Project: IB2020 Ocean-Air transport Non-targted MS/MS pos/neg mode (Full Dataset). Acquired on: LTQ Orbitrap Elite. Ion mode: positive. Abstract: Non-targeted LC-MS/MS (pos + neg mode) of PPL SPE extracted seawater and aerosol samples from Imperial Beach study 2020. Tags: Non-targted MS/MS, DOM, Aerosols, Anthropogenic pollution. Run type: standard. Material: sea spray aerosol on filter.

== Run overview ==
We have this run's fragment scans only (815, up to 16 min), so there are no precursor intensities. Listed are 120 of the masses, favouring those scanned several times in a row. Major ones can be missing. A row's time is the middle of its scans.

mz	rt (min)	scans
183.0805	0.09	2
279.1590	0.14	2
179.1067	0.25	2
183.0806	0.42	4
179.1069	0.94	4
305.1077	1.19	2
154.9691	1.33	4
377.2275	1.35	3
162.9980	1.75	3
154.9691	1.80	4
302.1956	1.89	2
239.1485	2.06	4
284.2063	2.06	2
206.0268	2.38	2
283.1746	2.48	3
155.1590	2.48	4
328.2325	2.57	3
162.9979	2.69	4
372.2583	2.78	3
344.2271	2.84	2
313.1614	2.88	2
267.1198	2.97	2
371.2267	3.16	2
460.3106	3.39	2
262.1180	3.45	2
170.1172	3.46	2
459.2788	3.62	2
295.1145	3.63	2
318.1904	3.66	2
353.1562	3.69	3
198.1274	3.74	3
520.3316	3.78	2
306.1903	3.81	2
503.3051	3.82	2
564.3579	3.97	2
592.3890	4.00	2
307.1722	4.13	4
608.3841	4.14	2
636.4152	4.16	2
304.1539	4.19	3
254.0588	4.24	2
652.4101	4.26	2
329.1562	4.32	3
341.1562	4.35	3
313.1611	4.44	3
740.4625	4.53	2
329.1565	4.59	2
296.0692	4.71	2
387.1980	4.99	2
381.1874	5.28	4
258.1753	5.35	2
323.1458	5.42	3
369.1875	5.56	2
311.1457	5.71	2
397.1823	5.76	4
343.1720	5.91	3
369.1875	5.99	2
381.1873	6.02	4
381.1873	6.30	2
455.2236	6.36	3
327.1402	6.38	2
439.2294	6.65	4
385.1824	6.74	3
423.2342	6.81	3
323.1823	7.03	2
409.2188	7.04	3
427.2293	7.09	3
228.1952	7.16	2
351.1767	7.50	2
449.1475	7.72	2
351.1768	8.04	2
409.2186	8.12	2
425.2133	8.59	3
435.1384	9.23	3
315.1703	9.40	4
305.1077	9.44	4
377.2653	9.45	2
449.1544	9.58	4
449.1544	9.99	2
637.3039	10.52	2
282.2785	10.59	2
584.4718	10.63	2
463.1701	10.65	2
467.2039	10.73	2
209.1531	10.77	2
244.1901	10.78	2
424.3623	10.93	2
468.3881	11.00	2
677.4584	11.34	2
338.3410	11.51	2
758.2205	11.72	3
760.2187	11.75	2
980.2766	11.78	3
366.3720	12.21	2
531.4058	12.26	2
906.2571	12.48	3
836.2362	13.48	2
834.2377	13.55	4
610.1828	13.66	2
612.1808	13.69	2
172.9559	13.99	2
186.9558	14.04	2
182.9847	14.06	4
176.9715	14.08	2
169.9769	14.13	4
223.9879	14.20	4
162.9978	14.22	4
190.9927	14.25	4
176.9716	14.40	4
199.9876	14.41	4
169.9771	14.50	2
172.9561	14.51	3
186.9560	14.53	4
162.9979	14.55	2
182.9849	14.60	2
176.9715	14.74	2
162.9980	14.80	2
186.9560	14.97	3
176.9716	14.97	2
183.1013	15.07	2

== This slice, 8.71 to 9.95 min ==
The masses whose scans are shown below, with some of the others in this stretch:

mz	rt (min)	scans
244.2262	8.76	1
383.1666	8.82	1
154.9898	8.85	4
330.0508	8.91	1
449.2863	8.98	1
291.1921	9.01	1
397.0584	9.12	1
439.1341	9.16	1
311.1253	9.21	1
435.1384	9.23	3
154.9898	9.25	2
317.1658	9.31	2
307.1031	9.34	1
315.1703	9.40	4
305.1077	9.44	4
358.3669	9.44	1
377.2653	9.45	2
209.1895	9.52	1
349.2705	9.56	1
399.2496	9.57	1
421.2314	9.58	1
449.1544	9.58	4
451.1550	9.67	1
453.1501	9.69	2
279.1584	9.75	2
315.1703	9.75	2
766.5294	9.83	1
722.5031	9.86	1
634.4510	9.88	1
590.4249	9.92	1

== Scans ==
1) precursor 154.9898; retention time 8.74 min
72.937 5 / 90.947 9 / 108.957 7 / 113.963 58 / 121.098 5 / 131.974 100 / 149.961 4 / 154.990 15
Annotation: Likely inorganic or metal-containing ion.

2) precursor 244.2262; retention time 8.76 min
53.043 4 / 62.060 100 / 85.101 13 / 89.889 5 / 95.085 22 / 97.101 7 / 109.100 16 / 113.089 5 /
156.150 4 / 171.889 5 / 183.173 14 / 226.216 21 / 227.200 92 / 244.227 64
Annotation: C14H29NO2, seen as [M+H]+. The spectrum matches N-lauroylethanolamine, CCCCCCCCCCCC(=O)NCCO (MSI level 2). Chain, branch and double-bond positions are not determined. Compound class: Organic nitrogen compounds / Organonitrogen compounds.
Annotated peaks: 62.060 = C2H8NO+; 95.085 = C7H11+; 109.100 = C8H13+; 226.216 = C14H28NO+ (H2O lost); 227.200 = C14H27O2+ (NH3 lost); 244.227 = C14H30NO2+ (precursor)

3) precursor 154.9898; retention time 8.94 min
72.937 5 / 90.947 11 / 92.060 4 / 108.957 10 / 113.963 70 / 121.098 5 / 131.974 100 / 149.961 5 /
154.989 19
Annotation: Likely inorganic or metal-containing ion.

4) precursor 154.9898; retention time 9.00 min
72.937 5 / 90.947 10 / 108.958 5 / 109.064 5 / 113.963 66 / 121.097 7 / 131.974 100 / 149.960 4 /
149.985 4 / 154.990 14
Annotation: Likely inorganic or metal-containing ion.

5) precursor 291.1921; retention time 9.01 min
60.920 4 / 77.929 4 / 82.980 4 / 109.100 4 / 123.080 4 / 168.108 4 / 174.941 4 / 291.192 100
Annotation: Tentative composition C16H28NaO3+. Possibly formed in the source.

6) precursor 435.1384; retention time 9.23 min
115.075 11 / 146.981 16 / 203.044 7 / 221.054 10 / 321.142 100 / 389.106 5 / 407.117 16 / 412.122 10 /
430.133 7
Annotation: Low-mass fragments fit 115.075 C6H11O2+. Candidate ion formulas, none certain: C16H29NaO10P+ 0.32.

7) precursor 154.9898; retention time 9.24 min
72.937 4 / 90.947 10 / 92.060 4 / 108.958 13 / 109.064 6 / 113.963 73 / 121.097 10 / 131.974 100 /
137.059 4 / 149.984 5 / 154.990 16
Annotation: Likely inorganic or metal-containing ion.

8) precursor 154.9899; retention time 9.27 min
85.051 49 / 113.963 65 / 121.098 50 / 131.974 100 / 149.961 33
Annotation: Likely inorganic or metal-containing ion.

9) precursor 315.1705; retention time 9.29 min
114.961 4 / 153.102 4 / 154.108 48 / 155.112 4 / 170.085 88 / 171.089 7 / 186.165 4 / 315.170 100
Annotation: Low-mass fragments fit 154.108 C6H12N5+, 153.102 C8H13N2O+.

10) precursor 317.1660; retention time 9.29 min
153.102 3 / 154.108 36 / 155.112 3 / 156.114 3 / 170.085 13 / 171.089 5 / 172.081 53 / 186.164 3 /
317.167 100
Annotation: Low-mass fragments fit 154.108 C6H12N5+, 153.102 C8H13N2O+.

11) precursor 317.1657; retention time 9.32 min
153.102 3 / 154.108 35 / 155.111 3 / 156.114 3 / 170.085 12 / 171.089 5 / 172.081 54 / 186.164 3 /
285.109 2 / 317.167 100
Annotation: Low-mass fragments fit 154.108 C6H12N5+, 153.102 C8H13N2O+.

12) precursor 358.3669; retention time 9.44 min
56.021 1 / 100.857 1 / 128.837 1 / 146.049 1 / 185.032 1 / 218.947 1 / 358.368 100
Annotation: Tentative composition C22H48NO2+.

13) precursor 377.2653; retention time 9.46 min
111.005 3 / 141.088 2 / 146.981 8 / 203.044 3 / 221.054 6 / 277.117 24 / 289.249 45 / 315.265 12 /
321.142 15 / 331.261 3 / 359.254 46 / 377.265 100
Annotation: C21H38NaO4+; most likely C21H38O4 as [M+Na]+. No structure assigned.
Annotated peaks: 111.005 = C3H4NaO3+; 141.088 = C6H14NaO2+; 289.249 = C18H34NaO+ (C3H4O3 lost); 315.265 = C20H36NaO+ (CH2O3 lost); 359.254 = C21H36NaO3+ (H2O lost); 377.265 = C21H38NaO4+ (precursor)

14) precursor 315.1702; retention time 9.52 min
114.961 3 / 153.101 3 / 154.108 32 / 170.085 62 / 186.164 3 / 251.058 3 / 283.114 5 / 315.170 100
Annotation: Low-mass fragments fit 154.108 C6H12N5+, 153.101 C8H13N2O+.

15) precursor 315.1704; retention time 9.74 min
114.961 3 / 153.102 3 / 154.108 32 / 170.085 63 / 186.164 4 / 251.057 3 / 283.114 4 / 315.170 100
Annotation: Low-mass fragments fit 154.108 C6H12N5+, 153.102 C8H13N2O+.

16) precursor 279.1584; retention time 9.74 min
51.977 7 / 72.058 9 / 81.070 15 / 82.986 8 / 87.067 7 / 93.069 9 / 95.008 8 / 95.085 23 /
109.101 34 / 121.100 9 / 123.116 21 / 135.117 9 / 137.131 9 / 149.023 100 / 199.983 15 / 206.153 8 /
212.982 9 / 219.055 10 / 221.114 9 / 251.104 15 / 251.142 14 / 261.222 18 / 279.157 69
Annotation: C16H23O4+; most likely C16H22O4 as [M+H]+. No structure assigned. Likely class: Benzene and substituted derivatives.
Ranked candidates for C16H22O4 [M+H]+: 0.13 Dibutyl phthalate, CCCCOC(=O)c1ccccc1C(=O)OCCCC; 0.03 Diisobutyl phthalate, CC(C)COC(=O)c1ccccc1C(=O)OCC(C)C; 0.84 none of these
Annotated peaks: 81.070 = C6H9+; 93.069 = C7H9+; 95.085 = C7H11+; 109.101 = C8H13+; 121.100 = C9H13+; 123.116 = C9H15+; 135.117 = C10H15+; 137.131 = C10H17+; 149.023 = C8H5O3+; 279.157 = C16H23O4+ (precursor)

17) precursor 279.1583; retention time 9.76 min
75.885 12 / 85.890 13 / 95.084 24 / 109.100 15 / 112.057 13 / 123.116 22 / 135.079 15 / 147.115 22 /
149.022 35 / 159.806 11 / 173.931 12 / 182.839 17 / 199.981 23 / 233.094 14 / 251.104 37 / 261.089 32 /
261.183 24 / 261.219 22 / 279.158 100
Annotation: C16H23O4+; most likely C16H22O4 as [M+H]+. No structure assigned.

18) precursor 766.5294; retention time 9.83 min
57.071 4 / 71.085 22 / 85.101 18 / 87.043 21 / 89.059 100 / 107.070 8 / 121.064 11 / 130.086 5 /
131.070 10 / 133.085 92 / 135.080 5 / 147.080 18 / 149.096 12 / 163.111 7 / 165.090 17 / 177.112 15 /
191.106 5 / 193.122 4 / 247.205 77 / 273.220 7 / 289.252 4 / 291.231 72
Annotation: [M+NH4]+ of C39H72O13; a weak lead is CCCCCCCCCc1ccc(OCCOCCOCCOCCOCCOCCOCCOCCOCCOCCOCCOCCO)cc1 or something close to it.
Ranked candidates for C39H72O13 [M+NH4]+: 0.33 CCCCCCCCCc1ccc(OCCOCCOCCOCCOCCOCCOCCOCCOCCOCCOCCOCCO)cc1; 0.04 CCCCCCC(C)(C)c1ccc(OCCOCCOCCOCCOCCOCCOCCOCCOCCOCCOCCOCCO)cc1; 0.63 none of these
Annotated peaks: 57.071 = C4H9+; 71.085 = C5H11+; 85.101 = C6H13+; 87.043 = C4H7O2+; 89.059 = C4H9O2+; 107.070 = C4H11O3+; 121.064 = C8H9O+; 131.070 = C6H11O3+; 133.085 = C6H13O3+; 135.080 = C9H11O+; 147.080 = C10H11O+; 149.096 = C10H13O+; 163.111 = C11H15O+; 165.090 = C10H13O2+; 177.112 = C8H17O4+; 191.106 = C12H15O2+; 193.122 = C12H17O2+; 247.205 = C17H27O+; 273.220 = C19H29O+; 289.252 = C20H33O+; 291.231 = C19H31O2+

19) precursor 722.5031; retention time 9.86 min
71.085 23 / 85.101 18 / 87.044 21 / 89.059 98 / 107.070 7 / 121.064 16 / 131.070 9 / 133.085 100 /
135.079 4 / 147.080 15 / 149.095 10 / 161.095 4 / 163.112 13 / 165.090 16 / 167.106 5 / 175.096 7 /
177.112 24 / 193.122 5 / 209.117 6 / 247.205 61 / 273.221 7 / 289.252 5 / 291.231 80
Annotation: [M+NH4]+ of C37H68O12; a weak lead is CCCCCCCCCc1ccc(OCCOCCOCCOCCOCCOCCOCCOCCOCCOCCOCCO)cc1 or something close to it. Likely class: Phenol ethers.
Ranked candidates for C37H68O12 [M+NH4]+: 0.37 CCCCCCCCCc1ccc(OCCOCCOCCOCCOCCOCCOCCOCCOCCOCCOCCO)cc1; 0.11 CCCCCCC(C)(C)c1ccc(OCCOCCOCCOCCOCCOCCOCCOCCOCCOCCOCCO)cc1; 0.06 CCC(C)CCC(CC)c1ccc(OCCOCCOCCOCCOCCOCCOCCOCCOCCOCCOCCO)cc1; 0.46 none of these
Annotated peaks: 71.085 = C5H11+; 85.101 = C6H13+; 87.044 = C4H7O2+; 89.059 = C4H9O2+; 107.070 = C4H11O3+; 121.064 = C8H9O+; 131.070 = C6H11O3+; 133.085 = C6H13O3+; 135.079 = C9H11O+; 147.080 = C10H11O+; 149.095 = C10H13O+; 161.095 = C11H13O+; 163.112 = C11H15O+; 165.090 = C10H13O2+; 167.106 = C10H15O2+; 175.096 = C8H15O4+; 177.112 = C8H17O4+; 193.122 = C12H17O2+; 209.117 = C12H17O3+; 247.205 = C17H27O+; 273.221 = C19H29O+; 289.252 = C20H33O+; 291.231 = C19H31O2+

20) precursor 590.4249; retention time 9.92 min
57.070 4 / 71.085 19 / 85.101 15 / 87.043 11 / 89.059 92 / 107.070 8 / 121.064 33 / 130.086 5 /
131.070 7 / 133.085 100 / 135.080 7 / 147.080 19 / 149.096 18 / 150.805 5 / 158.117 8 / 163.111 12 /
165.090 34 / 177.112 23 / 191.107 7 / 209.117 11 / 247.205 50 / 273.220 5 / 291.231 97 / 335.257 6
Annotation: [M+NH4]+ of C31H56O9; a weak lead is CCCCCCCCCc1ccc(OCCOCCOCCOCCOCCOCCOCCOCCO)cc1 or something close to it. Likely class: Phenol ethers.
Ranked candidates for C31H56O9 [M+NH4]+: 0.30 CCCCCCCCCc1ccc(OCCOCCOCCOCCOCCOCCOCCOCCO)cc1; 0.20 CCCCCCC(C)(C)c1ccc(OCCOCCOCCOCCOCCOCCOCCOCCO)cc1; 0.50 none of these
Annotated peaks: 57.070 = C4H9+; 71.085 = C5H11+; 85.101 = C6H13+; 87.043 = C4H7O2+; 107.070 = C4H11O3+; 121.064 = C8H9O+; 131.070 = C6H11O3+; 135.080 = C9H11O+; 147.080 = C10H11O+; 149.096 = C10H13O+; 158.117 = C8H16NO2+; 163.111 = C11H15O+; 165.090 = C10H13O2+; 191.107 = C12H15O2+; 247.205 = C17H27O+; 273.220 = C19H29O+; 291.231 = C19H31O2+

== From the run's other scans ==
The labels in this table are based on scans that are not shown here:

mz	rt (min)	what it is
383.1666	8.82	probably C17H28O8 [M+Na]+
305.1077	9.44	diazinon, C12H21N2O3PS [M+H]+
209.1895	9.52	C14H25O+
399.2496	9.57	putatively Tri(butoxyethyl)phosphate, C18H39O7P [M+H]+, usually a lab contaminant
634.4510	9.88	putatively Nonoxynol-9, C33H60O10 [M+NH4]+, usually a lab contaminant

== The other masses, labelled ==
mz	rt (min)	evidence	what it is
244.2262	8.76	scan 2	putatively N-lauroylethanolamine or an isomer, C14H29NO2 [M+H]+
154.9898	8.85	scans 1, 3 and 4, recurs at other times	probably an inorganic or metal-containing ion (perhaps background, or a peak's tail)
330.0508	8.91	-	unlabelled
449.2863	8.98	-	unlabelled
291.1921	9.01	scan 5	tentatively C16H28NaO3+
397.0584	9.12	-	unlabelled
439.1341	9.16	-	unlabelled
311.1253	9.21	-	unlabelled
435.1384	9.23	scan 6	unlabelled
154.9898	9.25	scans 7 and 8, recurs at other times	probably an inorganic or metal-containing ion (perhaps background, or a peak's tail)
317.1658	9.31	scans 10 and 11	unlabelled
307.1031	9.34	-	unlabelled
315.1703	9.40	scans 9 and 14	unlabelled
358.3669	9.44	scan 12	tentatively C22H48NO2+
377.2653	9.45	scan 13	probably C21H38O4 [M+Na]+
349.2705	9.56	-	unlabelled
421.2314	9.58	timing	probably [M+Na]+ of the molecule that gives 399.2496 (putatively Tri(butoxyethyl)phosphate), usually a lab contaminant
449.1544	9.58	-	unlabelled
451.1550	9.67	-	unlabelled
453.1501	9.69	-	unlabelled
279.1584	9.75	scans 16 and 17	probably C16H22O4 [M+H]+
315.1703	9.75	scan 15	unlabelled
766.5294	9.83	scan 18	tentatively CCCCCCCCCc1ccc(OCCOCCOCCOCCOCCOCCOCCOCCOCCOCCOCCOCCO)cc1 or an isomer, C39H72O13 [M+NH4]+, usually a lab contaminant
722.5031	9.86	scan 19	tentatively CCCCCCCCCc1ccc(OCCOCCOCCOCCOCCOCCOCCOCCOCCOCCOCCO)cc1 or an isomer, C37H68O12 [M+NH4]+, usually a lab contaminant
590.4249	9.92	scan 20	tentatively CCCCCCCCCc1ccc(OCCOCCOCCOCCOCCOCCOCCOCCO)cc1 or an isomer, C31H56O9 [M+NH4]+, usually a lab contaminant

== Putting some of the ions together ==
- At 9.57 min, 2 masses probably come from one molecule, putatively Tri(butoxyethyl)phosphate (C18H39O7P), usually a lab contaminant: 399.2496 [M+H]+ and 421.2314 [M+Na]+.